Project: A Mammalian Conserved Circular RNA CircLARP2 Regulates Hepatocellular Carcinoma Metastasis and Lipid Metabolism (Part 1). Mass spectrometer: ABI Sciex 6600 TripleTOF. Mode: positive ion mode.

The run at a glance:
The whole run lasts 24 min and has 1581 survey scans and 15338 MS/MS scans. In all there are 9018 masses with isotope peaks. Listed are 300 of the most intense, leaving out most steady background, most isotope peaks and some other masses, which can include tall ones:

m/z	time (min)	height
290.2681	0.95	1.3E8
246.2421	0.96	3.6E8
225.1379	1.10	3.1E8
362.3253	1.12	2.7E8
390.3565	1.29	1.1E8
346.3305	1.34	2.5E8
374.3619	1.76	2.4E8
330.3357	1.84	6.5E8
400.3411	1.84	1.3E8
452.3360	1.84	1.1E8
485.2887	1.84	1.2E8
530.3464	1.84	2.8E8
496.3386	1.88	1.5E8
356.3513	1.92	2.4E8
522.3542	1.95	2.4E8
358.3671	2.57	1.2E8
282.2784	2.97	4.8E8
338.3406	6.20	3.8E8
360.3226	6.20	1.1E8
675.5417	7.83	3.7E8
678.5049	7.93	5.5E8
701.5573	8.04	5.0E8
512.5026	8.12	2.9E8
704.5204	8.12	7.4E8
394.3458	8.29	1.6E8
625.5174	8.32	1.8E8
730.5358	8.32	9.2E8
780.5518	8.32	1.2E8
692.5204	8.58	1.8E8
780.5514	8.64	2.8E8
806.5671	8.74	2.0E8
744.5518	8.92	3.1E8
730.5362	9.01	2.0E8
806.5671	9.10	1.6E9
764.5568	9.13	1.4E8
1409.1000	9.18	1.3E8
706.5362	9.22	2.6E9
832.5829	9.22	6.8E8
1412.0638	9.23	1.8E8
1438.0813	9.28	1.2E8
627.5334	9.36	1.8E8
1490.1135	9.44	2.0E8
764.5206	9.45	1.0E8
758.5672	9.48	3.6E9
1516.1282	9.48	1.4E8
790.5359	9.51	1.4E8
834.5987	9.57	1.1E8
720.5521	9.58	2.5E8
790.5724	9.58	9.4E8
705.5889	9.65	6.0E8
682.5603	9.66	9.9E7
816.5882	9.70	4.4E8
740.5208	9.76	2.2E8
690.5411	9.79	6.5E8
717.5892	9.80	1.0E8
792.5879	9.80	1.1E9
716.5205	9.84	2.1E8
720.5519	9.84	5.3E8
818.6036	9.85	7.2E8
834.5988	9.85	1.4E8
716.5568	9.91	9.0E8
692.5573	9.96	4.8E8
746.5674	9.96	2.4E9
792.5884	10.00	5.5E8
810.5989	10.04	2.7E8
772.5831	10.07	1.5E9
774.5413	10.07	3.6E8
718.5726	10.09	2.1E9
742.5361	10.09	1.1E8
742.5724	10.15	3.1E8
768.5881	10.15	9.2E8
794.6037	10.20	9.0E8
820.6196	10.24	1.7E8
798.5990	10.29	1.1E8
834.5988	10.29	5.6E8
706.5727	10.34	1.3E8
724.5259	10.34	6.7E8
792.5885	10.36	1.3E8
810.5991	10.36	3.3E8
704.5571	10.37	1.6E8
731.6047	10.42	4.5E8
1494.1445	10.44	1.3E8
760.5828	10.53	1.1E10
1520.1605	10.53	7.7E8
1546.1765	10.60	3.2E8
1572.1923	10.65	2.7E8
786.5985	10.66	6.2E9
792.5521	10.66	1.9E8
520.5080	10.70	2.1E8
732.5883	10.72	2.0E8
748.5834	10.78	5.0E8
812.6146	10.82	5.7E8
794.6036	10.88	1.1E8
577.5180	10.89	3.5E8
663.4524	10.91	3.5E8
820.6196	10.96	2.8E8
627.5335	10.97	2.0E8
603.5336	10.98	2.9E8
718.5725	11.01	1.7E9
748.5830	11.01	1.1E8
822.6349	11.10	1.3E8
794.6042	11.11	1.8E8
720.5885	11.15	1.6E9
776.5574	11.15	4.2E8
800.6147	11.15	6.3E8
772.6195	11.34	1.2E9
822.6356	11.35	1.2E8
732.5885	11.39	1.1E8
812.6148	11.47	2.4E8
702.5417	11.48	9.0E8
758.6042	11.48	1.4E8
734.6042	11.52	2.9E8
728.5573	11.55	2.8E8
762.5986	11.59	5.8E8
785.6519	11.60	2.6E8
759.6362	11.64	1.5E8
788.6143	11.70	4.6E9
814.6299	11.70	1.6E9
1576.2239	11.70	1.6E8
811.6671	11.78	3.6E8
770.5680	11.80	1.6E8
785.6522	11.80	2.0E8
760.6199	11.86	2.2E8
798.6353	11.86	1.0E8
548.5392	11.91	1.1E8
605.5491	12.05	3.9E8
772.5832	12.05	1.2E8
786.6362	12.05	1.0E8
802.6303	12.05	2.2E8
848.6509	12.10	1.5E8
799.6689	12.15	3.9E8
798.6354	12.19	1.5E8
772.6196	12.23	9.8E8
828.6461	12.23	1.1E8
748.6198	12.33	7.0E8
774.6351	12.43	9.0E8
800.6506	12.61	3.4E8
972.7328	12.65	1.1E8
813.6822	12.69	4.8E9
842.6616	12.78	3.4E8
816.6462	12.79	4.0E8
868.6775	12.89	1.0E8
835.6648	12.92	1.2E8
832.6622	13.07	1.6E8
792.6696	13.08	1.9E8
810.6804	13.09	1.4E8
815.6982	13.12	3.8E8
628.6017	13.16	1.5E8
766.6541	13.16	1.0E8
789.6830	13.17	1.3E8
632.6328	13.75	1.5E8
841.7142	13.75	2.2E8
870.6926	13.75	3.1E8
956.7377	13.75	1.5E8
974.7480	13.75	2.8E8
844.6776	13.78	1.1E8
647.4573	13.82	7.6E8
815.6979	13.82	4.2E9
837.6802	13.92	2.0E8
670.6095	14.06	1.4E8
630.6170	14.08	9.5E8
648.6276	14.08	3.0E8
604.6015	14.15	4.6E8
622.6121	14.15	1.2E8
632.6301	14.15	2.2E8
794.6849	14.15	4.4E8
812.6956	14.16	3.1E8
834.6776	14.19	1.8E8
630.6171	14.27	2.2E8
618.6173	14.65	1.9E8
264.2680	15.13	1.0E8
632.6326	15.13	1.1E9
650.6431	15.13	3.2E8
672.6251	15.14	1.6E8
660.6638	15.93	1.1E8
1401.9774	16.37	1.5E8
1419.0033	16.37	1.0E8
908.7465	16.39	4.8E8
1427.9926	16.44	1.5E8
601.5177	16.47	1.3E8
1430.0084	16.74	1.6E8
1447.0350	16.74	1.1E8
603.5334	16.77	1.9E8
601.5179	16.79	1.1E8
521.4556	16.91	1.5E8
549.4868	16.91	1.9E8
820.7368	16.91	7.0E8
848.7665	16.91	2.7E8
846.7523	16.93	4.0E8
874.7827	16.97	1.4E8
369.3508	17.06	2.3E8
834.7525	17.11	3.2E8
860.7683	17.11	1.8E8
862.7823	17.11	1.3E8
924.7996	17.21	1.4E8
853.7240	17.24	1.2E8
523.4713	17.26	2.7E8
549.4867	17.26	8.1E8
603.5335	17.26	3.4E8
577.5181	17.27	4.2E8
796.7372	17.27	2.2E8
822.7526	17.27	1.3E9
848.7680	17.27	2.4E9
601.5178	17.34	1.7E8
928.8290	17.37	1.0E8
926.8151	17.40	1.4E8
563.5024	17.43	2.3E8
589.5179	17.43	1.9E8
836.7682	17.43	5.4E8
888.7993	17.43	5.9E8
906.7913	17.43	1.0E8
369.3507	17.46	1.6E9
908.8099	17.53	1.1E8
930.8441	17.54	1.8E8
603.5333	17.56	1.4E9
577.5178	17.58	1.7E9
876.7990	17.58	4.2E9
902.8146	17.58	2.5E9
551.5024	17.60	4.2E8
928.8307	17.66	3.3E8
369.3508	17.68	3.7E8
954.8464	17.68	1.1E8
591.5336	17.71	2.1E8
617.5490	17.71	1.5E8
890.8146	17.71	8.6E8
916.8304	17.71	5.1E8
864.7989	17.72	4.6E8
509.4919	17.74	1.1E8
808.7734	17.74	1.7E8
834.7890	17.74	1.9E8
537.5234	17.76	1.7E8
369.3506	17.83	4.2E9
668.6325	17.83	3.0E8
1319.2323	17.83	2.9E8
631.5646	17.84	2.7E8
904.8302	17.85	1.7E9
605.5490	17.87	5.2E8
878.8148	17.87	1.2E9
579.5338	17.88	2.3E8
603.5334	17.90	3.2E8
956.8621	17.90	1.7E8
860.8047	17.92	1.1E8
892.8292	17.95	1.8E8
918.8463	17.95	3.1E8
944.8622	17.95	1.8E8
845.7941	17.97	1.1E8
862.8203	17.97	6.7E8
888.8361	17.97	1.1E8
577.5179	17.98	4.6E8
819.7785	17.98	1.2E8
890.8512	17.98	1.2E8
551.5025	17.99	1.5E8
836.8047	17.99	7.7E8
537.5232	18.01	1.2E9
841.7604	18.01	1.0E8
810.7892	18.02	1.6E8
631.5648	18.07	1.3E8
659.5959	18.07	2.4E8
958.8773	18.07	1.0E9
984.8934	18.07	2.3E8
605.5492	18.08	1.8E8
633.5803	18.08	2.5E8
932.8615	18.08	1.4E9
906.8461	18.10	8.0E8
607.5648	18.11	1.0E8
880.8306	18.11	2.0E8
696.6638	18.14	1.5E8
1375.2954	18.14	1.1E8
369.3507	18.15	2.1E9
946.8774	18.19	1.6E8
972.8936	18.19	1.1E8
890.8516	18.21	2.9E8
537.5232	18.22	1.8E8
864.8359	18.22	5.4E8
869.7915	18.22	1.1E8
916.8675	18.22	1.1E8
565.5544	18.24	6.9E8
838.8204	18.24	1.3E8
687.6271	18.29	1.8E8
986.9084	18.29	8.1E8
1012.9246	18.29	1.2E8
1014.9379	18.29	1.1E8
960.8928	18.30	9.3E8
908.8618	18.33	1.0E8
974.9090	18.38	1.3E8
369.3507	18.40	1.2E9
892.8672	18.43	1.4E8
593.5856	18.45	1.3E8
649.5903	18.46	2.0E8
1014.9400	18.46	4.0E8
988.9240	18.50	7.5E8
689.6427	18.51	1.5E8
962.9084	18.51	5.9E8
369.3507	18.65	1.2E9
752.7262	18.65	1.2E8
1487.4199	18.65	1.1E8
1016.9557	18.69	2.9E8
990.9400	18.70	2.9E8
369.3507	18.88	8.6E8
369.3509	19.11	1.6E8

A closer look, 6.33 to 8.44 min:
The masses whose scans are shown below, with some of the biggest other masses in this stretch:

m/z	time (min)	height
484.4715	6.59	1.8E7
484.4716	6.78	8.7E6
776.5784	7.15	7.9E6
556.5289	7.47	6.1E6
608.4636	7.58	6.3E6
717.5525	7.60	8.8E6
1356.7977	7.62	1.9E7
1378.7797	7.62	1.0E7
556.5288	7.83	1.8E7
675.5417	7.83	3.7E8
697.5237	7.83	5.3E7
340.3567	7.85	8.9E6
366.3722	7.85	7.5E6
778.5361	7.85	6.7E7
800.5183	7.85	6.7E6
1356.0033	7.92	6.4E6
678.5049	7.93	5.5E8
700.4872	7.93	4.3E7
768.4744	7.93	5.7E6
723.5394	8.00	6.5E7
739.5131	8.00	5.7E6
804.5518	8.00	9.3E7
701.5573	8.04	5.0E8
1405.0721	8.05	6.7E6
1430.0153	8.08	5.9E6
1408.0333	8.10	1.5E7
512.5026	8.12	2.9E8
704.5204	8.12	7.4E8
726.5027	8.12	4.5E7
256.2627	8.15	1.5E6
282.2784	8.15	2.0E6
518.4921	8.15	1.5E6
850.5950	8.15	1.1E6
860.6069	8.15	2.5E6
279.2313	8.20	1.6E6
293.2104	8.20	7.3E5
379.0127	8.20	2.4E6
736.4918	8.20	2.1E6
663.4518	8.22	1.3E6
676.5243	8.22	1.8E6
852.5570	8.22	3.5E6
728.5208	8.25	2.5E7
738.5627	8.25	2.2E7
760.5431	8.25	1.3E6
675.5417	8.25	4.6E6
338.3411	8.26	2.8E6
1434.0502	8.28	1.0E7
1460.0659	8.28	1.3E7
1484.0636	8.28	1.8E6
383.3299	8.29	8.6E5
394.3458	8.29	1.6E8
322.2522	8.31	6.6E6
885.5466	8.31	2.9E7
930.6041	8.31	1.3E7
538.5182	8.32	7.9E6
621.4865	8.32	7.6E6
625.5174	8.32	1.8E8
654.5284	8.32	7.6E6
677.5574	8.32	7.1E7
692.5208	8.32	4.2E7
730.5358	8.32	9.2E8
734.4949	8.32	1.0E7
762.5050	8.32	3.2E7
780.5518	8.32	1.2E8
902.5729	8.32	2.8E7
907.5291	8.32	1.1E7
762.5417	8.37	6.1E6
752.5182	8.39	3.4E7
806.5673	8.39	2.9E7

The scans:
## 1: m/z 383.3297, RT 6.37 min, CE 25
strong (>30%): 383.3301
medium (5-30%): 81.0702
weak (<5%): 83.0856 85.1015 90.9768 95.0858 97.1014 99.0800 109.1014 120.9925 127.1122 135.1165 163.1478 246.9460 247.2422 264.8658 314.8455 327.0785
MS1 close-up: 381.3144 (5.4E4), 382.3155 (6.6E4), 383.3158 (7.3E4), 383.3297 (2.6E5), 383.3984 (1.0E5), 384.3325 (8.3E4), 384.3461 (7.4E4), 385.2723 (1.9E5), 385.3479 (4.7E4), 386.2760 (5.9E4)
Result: Ion C27H43O+, likely [M+H]+ of C27H42O; structure open. A better scan would help confirm this. Confidence 0.71.
Structure candidates for C27H42O [M+H]+, most likely first:
3,5-cholestadien-7-one, CC(C)CCCC(C)C1CCC2C3C(=O)C=C4C=CCCC4(C)C3CCC12C 0.24
CC(C)CCCC(C)C1CCC2C3C(C=O)=C4C=CCCC4(C)C3CCC12C 0.08
CC(C)CCCC(C)C1CCC2C3C=CC4=CC(O)C=CC4(C)C3CCC12C 0.06
CC(C)CCCC(C)C1CCC2C3CC(=O)C4=CC=CCC4(C)C3CCC12C 0.03
CC(C)CCCC(C)C1CCC2C3CC=C4C(=O)C=CCC4(C)C3CCC12C 0.03
something else 0.56
Fragment ions:
81.0702 C6H9+
83.0856 C6H11+
85.1015 C6H13+
95.0858 C7H11+
97.1014 C7H13+
99.0800 C6H11O+
109.1014 C8H13+
127.1122 C8H15O+
135.1165 C10H15+
163.1478 C12H19+
247.2422 C18H31+
383.3301 C27H43O+ (precursor)

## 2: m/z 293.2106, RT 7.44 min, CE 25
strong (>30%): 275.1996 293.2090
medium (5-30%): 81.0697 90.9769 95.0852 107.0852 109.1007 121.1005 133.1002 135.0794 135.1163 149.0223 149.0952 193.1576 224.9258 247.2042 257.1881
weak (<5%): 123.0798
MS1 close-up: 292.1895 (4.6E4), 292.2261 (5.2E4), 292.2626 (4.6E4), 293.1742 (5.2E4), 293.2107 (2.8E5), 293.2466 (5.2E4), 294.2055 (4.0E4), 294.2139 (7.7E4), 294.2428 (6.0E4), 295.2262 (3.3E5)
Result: By mass alone: 107.0852 C8H11+, 95.0852 C7H11+, 81.0697 C6H9+.

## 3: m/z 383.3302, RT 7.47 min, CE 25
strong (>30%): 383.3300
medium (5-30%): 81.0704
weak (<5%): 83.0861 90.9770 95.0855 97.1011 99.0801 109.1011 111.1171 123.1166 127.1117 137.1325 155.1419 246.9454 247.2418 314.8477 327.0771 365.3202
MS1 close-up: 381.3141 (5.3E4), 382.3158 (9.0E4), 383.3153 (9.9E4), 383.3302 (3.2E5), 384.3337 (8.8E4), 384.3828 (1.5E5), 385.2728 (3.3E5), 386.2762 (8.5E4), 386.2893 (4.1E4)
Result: The ion is C27H43O+. Confidence 1.00. Likely class: Steroids and steroid derivatives.
Fragment ions:
81.0704 C6H9+
83.0861 C6H11+
95.0855 C7H11+
97.1011 C7H13+
99.0801 C6H11O+
109.1011 C8H13+
111.1171 C8H15+
123.1166 C9H15+
127.1117 C8H15O+
137.1325 C10H17+
247.2418 C18H31+
365.3202 C27H41+ loss of H2O
383.3300 C27H43O+ (precursor)

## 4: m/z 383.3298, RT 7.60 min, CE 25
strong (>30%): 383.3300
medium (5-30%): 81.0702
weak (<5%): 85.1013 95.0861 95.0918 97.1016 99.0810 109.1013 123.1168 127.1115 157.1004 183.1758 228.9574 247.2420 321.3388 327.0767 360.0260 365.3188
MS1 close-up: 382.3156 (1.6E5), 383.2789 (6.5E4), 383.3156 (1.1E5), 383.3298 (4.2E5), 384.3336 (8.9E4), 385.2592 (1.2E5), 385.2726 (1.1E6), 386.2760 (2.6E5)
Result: The ion is C27H43O+. Confidence 1.00. Likely class: Steroids and steroid derivatives.
Fragment ions:
81.0702 C6H9+
85.1013 C6H13+
95.0861 C7H11+
97.1016 C7H13+
99.0810 C6H11O+
109.1013 C8H13+
123.1168 C9H15+
127.1115 C8H15O+
157.1004 C12H13+
247.2420 C18H31+
383.3300 C27H43O+ (precursor)

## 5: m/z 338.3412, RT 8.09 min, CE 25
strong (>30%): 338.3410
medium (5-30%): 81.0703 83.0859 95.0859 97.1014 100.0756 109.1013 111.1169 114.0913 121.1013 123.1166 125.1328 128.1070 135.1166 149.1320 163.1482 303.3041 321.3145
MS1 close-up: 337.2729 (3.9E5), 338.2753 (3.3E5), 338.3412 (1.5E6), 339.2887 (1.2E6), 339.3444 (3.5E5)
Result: The ion is C22H44NO+. Confidence 1.00. Likely class: Fatty Acyls.
Fragment ions:
81.0703 C6H9+
83.0859 C6H11+
95.0859 C7H11+
97.1014 C7H13+
100.0756 C5H10NO+
109.1013 C8H13+
111.1169 C8H15+
114.0913 C6H12NO+
121.1013 C9H13+
123.1166 C9H15+
125.1328 C9H17+
128.1070 C7H14NO+
135.1166 C10H15+
149.1320 C11H17+
163.1482 C12H19+
303.3041 C22H39+ loss of H2O + NH3
321.3145 C22H41O+ loss of NH3
338.3410 C22H44NO+ (precursor)

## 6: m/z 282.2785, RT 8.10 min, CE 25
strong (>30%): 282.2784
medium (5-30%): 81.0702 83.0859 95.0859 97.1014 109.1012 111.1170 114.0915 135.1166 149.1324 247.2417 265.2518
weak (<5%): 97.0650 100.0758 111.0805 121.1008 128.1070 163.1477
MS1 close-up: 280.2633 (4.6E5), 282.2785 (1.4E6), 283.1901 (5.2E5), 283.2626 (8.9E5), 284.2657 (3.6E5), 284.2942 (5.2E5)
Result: The ion is C18H36NO+. Confidence 0.99. Likely class: Fatty Acyls.
Fragment ions:
81.0702 C6H9+
83.0859 C6H11+
95.0859 C7H11+
97.0650 C6H9O+
97.1014 C7H13+
100.0758 C5H10NO+
109.1012 C8H13+
111.0805 C7H11O+
111.1170 C8H15+
114.0915 C6H12NO+
121.1008 C9H13+
128.1070 C7H14NO+
135.1166 C10H15+
149.1324 C11H17+
247.2417 C18H31+ loss of H2O + NH3
282.2784 C18H36NO+ (precursor)

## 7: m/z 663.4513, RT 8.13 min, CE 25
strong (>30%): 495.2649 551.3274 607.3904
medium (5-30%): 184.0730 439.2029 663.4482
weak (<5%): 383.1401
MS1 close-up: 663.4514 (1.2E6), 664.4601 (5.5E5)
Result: Putatively Tris(2,4-di-tert-butylphenyl)phosphate (C42H63O4P, [M+H]+): CC(C)(C)c1ccc(OP(=O)(Oc2ccc(C(C)(C)C)cc2C(C)(C)C)Oc2ccc(C(C)(C)C)cc2C(C)(C)C)c(C(C)(C)C)c1. Belongs to Organic phosphoric acids and derivatives.
Fragment ions:
383.1401 C22H24O4P+
439.2029 C26H32O4P+
495.2649 C30H40O4P+
551.3274 C34H48O4P+
607.3904 C38H56O4P+ loss of C4H8
663.4482 C42H64O4P+ (precursor)

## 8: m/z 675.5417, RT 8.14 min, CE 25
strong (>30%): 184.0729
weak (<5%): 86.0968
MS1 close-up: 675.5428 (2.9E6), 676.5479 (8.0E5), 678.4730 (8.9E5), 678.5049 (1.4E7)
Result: Ion C37H76N2O6P+, likely [M+H]+ of C37H75N2O6P; structure open. Confidence 0.96.
Fragment ions:
184.0729 C5H15NO4P+

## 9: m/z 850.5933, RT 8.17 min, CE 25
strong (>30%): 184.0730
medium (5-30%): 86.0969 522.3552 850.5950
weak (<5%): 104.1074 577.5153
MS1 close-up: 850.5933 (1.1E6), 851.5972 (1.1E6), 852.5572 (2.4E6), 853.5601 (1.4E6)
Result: Ion C48H85NO9P+, likely [M+H]+ of C48H84NO9P; structure open. Confidence 0.89. Likely class: Glycerophospholipids.
Fragment ions:
86.0969 C5H12N+
184.0730 C5H15NO4P+
522.3552 C26H53NO7P+
850.5950 C48H85NO9P+ (precursor)

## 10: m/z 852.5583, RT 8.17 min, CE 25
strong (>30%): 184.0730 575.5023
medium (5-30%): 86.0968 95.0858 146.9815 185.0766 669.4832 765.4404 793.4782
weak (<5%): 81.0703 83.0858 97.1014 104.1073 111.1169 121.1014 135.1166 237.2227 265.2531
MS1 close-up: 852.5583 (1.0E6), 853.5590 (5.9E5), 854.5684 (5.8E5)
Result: The ion is C43H83NO13P+. Confidence 0.96. Likely class: Glycerophospholipids. This ion alone may not settle the call.
Fragment ions:
95.0858 C7H11+
184.0730 C5H15NO4P+
265.2531 C18H33O+
575.5023 C37H67O4+
669.4832 C37H67NO9+•

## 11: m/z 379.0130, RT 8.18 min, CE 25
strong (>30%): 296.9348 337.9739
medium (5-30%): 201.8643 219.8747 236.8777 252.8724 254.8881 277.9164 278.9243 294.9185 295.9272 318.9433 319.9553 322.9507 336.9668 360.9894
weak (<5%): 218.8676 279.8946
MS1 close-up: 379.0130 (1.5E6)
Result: Likely inorganic or metal-containing ion. Confidence 0.80.

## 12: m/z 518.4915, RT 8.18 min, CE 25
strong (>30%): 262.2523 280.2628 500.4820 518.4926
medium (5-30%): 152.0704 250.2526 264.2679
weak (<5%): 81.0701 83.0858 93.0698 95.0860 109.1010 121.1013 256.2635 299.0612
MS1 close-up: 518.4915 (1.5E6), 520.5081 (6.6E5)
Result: The ion is C34H64NO2+. Confidence 1.00.
Fragment ions:
95.0860 C7H11+
152.0704 C8H10NO2+
250.2526 C17H32N+
262.2523 C18H32N+
264.2679 C18H34N+
500.4820 C34H62NO+ loss of H2O
518.4926 C34H64NO2+ (precursor)

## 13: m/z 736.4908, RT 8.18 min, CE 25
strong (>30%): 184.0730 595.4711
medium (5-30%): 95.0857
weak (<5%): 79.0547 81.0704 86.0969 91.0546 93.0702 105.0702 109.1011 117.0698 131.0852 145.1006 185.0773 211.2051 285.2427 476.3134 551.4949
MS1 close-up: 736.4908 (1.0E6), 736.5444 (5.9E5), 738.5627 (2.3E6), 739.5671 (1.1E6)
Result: The ion is C41H71NO8P+. Confidence 1.00. Likely class: Glycerophospholipids.
Fragment ions:
81.0704 C6H9+
86.0969 C5H12N+
91.0546 C7H7+
95.0857 C7H11+
184.0730 C5H15NO4P+
211.2051 C14H27O+

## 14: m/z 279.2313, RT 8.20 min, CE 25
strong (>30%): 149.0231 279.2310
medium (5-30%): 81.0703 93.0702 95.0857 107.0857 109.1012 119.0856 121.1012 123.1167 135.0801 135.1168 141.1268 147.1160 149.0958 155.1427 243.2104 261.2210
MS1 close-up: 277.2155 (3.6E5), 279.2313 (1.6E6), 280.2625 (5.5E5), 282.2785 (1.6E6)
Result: The ion is C18H31O2+. Confidence 1.00. Likely class: Fatty Acyls.
Fragment ions:
81.0703 C6H9+
93.0702 C7H9+
95.0857 C7H11+
107.0857 C8H11+
109.1012 C8H13+
119.0856 C9H11+
121.1012 C9H13+
123.1167 C9H15+
135.0801 C9H11O+
135.1168 C10H15+
141.1268 C9H17O+
147.1160 C11H15+
149.0958 C10H13O+
155.1427 C10H19O+
243.2104 C18H27+ loss of 2 H2O
261.2210 C18H29O+ loss of H2O
279.2310 C18H31O2+ (precursor)

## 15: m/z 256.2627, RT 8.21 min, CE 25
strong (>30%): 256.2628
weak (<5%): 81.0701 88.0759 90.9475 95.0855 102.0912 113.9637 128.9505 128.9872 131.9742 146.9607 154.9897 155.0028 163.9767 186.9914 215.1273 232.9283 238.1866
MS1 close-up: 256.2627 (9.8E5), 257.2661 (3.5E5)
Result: Tentative composition C16H34NO+. A better scan would help confirm this.

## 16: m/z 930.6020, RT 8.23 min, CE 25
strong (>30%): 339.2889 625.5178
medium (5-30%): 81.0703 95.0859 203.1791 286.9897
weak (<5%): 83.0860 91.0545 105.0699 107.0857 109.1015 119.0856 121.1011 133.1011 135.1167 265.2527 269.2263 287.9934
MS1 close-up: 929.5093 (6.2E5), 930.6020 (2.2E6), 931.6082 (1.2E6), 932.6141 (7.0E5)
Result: Tentatively the lipid PI 40:5 (C49H85O13P, [M+NH4]+). Confidence 0.52.
Fragment ions:
81.0703 C6H9+
95.0859 C7H11+
203.1791 C15H23+
339.2889 C21H39O3+

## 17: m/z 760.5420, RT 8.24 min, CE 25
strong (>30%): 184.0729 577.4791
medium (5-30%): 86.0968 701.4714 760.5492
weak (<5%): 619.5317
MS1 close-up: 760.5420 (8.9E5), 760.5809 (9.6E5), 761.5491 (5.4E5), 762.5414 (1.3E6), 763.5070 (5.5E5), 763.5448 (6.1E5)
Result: By mass alone: 86.0968 C5H12N+. The spectrum may be mixed.

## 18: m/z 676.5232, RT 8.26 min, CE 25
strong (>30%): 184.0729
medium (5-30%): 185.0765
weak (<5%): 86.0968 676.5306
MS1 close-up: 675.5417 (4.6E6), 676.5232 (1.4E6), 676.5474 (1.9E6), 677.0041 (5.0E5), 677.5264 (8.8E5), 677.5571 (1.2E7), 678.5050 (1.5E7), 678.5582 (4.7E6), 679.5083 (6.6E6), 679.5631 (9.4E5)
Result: Ion C37H75NO7P+, likely [M+H]+ of C37H74NO7P; structure open. Confidence 0.98. Likely class: Glycerophospholipids.
Fragment ions:
184.0729 C5H15NO4P+
676.5306 C37H75NO7P+ (precursor)

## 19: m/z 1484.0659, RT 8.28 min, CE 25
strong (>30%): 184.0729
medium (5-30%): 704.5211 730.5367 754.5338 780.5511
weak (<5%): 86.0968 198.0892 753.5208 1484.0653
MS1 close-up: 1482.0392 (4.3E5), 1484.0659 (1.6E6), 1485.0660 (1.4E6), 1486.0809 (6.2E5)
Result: Tentative composition C82H153N2O16P2+.
Fragment ions:
86.0968 C5H12N+
184.0729 C5H15NO4P+
1484.0653 C82H153N2O16P2+ (precursor)

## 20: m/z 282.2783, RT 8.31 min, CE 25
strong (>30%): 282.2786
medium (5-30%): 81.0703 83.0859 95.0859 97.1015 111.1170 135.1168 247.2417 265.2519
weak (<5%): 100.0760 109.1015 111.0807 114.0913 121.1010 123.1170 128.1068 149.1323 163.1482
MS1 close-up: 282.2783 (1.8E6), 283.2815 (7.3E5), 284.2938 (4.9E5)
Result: Tentatively the lipid FA 18:1 amide (C18H35NO, [M+H]+). Confidence 0.63.
Fragment ions:
81.0703 C6H9+
83.0859 C6H11+
95.0859 C7H11+
97.1015 C7H13+
100.0760 C5H10NO+
109.1015 C8H13+
111.0807 C7H11O+
111.1170 C8H15+
114.0913 C6H12NO+
121.1010 C9H13+
123.1170 C9H15+
128.1068 C7H14NO+
135.1168 C10H15+
149.1323 C11H17+
247.2417 C18H31+ loss of H2O + NH3
265.2519 C18H33O+ loss of NH3
282.2786 C18H36NO+ (precursor)

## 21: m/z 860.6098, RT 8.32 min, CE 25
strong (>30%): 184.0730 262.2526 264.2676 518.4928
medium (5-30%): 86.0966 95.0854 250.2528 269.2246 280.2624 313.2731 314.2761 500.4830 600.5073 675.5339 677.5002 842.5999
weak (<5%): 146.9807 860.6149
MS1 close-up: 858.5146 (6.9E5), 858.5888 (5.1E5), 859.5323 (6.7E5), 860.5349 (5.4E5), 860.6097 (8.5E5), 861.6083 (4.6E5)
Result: By mass alone: 95.0854 C7H11+, 86.0966 C5H12N+.

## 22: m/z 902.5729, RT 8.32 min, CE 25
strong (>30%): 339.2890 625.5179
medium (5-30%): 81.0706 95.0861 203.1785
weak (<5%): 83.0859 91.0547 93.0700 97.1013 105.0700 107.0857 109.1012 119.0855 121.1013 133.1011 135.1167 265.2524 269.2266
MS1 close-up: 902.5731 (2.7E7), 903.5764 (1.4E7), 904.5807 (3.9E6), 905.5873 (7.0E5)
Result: Fragments are those of a phosphatidylinositol. Mass fits PI 38:5, C47H81O13P, as [M+NH4]+.
Fragment ions:
81.0706 C6H9+
91.0547 C7H7+
95.0861 C7H11+
121.1013 C9H13+
265.2524 C18H33O+
339.2890 C21H39O3+

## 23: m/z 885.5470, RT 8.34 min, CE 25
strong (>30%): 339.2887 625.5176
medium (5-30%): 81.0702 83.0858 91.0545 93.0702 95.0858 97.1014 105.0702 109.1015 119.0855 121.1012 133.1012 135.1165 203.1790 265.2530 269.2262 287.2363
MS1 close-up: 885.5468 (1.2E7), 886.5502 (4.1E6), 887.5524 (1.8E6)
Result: Appears at about the same time as scan 22, and the two masses fit one molecule, C47H81O13P, as [M+NH4]+ there and [M+H]+ here. The ion is then C47H82O13P+.
Fragment ions:
81.0702 C6H9+
83.0858 C6H11+
91.0545 C7H7+
93.0702 C7H9+
95.0858 C7H11+
97.1014 C7H13+
105.0702 C8H9+
109.1015 C8H13+
119.0855 C9H11+
121.1012 C9H13+
133.1012 C10H13+
135.1165 C10H15+
203.1790 C15H23+
265.2530 C18H33O+
269.2262 C20H29+
287.2363 C20H31O+
339.2887 C21H39O3+

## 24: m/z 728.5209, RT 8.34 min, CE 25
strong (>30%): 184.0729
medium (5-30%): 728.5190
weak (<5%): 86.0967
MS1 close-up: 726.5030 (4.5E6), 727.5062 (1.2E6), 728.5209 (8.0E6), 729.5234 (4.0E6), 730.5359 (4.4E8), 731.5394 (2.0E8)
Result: phosphatidylcholine; PC 32:3; C40H74NO8P; [M+H]+.
Fragment ions:
184.0729 C5H15NO4P+
728.5190 C40H75NO8P+ (precursor)

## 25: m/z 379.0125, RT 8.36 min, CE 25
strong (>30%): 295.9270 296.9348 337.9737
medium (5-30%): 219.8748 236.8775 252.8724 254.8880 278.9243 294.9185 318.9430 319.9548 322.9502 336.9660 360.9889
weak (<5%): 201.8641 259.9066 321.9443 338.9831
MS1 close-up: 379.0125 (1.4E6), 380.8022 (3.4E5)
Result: Likely inorganic or metal-containing ion. Confidence 0.80.

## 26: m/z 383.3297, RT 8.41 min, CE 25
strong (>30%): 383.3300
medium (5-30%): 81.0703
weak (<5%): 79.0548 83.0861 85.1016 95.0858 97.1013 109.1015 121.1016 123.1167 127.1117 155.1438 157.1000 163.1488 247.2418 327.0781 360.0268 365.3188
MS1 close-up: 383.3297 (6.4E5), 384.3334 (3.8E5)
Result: The ion is C27H43O+. Confidence 1.00. Likely class: Steroids and steroid derivatives.
Fragment ions:
79.0548 C6H7+
81.0703 C6H9+
83.0861 C6H11+
85.1016 C6H13+
95.0858 C7H11+
97.1013 C7H13+
109.1015 C8H13+
121.1016 C9H13+
123.1167 C9H15+
127.1117 C8H15O+
155.1438 C10H19O+
163.1488 C12H19+
247.2418 C18H31+
383.3300 C27H43O+ (precursor)

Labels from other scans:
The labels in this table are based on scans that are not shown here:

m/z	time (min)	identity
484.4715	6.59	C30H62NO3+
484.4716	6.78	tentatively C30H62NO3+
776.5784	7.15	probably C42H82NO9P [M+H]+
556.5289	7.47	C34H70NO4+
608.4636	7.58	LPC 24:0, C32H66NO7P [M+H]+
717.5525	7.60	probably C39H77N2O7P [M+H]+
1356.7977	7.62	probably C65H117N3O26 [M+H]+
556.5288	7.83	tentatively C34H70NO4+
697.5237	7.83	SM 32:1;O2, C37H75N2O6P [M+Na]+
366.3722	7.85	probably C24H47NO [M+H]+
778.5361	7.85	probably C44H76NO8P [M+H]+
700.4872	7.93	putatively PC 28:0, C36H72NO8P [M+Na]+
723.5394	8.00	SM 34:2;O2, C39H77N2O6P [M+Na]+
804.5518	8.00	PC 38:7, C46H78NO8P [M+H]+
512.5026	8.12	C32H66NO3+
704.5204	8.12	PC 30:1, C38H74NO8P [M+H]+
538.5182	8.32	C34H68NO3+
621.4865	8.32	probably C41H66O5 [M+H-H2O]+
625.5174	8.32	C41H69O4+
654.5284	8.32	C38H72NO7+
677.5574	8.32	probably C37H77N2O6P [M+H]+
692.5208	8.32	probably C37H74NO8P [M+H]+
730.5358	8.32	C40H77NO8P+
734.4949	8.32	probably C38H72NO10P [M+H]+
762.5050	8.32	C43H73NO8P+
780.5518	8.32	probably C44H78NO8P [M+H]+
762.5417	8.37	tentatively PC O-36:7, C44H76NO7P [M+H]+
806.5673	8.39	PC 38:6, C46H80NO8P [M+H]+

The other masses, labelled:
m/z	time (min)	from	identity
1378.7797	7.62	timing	probably [M+Na]+ of the molecule that gives 1356.7977 (C65H117N3O26)
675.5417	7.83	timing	probably [M+H]+ of the molecule that gives 697.5237 (SM 32:1;O2)
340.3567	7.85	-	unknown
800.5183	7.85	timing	probably [M+Na]+ of the molecule that gives 778.5361 (C44H76NO8P)
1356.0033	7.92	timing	probably [2M+H]+ of the molecule that gives 700.4872 (putatively PC 28:0)
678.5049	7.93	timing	probably [M+H]+ of the molecule that gives 700.4872 (putatively PC 28:0)
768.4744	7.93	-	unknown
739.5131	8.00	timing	probably [M+K]+ of the molecule that gives 723.5394 (SM 34:2;O2)
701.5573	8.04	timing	probably [M+H]+ of the molecule that gives 723.5394 (SM 34:2;O2)
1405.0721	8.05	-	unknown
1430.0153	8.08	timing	probably [2M+Na]+ of the molecule that gives 704.5204 (PC 30:1)
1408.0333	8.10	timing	probably [2M+H]+ of the molecule that gives 704.5204 (PC 30:1)
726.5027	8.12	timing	probably [M+Na]+ of the molecule that gives 704.5204 (PC 30:1)
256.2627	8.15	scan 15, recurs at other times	tentatively C16H34NO+ (perhaps background, or a peak's tail)
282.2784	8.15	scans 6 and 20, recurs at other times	tentatively FA 18:1 amide, C18H35NO [M+H]+, usually a lab contaminant (perhaps background, or a peak's tail)
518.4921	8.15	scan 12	C34H64NO2+
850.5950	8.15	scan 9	probably C48H84NO9P [M+H]+
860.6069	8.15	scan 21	unknown
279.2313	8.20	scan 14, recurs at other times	C18H31O2+ (perhaps background, or a peak's tail)
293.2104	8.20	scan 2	unknown
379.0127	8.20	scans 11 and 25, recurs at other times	probably an inorganic or metal-containing ion (perhaps background, or a peak's tail)
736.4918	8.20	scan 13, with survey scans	probably an isotope peak of 734.4949, and not the ion that its scan alone suggests
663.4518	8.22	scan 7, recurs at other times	putatively Tris(2,4-di-tert-butylphenyl)phosphate, C42H63O4P [M+H]+, usually a lab contaminant (perhaps background, or a peak's tail)
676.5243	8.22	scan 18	probably C37H74NO7P [M+H]+
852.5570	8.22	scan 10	probably C43H83NO13P+
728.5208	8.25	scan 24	PC 32:3, C40H74NO8P [M+H]+
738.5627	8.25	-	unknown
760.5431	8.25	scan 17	unknown
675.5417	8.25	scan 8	probably C37H75N2O6P [M+H]+
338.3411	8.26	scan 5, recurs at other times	C22H44NO+ (perhaps background, or a peak's tail)
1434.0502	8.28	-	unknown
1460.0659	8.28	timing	probably [2M+H]+ of the molecule that gives 730.5358 (C40H76NO8P)
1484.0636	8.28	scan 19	tentatively C82H153N2O16P2+
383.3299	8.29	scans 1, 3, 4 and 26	probably C27H42O [M+H]+
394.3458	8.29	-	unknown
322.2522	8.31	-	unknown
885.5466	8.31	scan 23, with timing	probably [M+H]+ of the molecule that gives 902.5729 (PI 38:5)
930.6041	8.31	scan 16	tentatively PI 40:5, C49H85O13P [M+NH4]+
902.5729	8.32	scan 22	PI 38:5, C47H81O13P [M+NH4]+
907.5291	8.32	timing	probably [M+Na]+ of the molecule that gives 902.5729 (PI 38:5)
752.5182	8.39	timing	probably [M+Na]+ of the molecule that gives 730.5358 (C40H76NO8P)

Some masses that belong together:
- At 7.62 min, 2 masses probably come from one molecule, C65H117N3O26: 1356.7977 [M+H]+ and 1378.7797 [M+Na]+.
- At 7.83 min, 2 masses probably come from one molecule, SM 32:1;O2 (C37H75N2O6P): 697.5237 [M+Na]+ and 675.5417 [M+H]+.
- At 7.85 min, 2 masses probably come from one molecule, C44H76NO8P: 778.5361 [M+H]+ and 800.5183 [M+Na]+.
- At 7.93 min, 3 masses probably come from one molecule, putatively PC 28:0 (C36H72NO8P): 700.4872 [M+Na]+, 678.5049 [M+H]+ and 1356.0033 [2M+H]+.
- At 8.00 min, 3 masses probably come from one molecule, SM 34:2;O2 (C39H77N2O6P): 723.5394 [M+Na]+, 701.5573 [M+H]+ and 739.5131 [M+K]+.
- At 8.12 min, 4 masses probably come from one molecule, PC 30:1 (C38H74NO8P): 704.5204 [M+H]+, 726.5027 [M+Na]+, 1408.0333 [2M+H]+ and 1430.0153 [2M+Na]+.
- At 8.32 min, 3 masses probably come from one molecule, PI 38:5 (C47H81O13P): 902.5729 [M+NH4]+, 885.5466 [M+H]+ and 907.5291 [M+Na]+.
- At 8.32 min, 3 masses probably come from one molecule, C40H76NO8P: 730.5358 [M+H]+, 752.5182 [M+Na]+ and 1460.0659 [2M+H]+.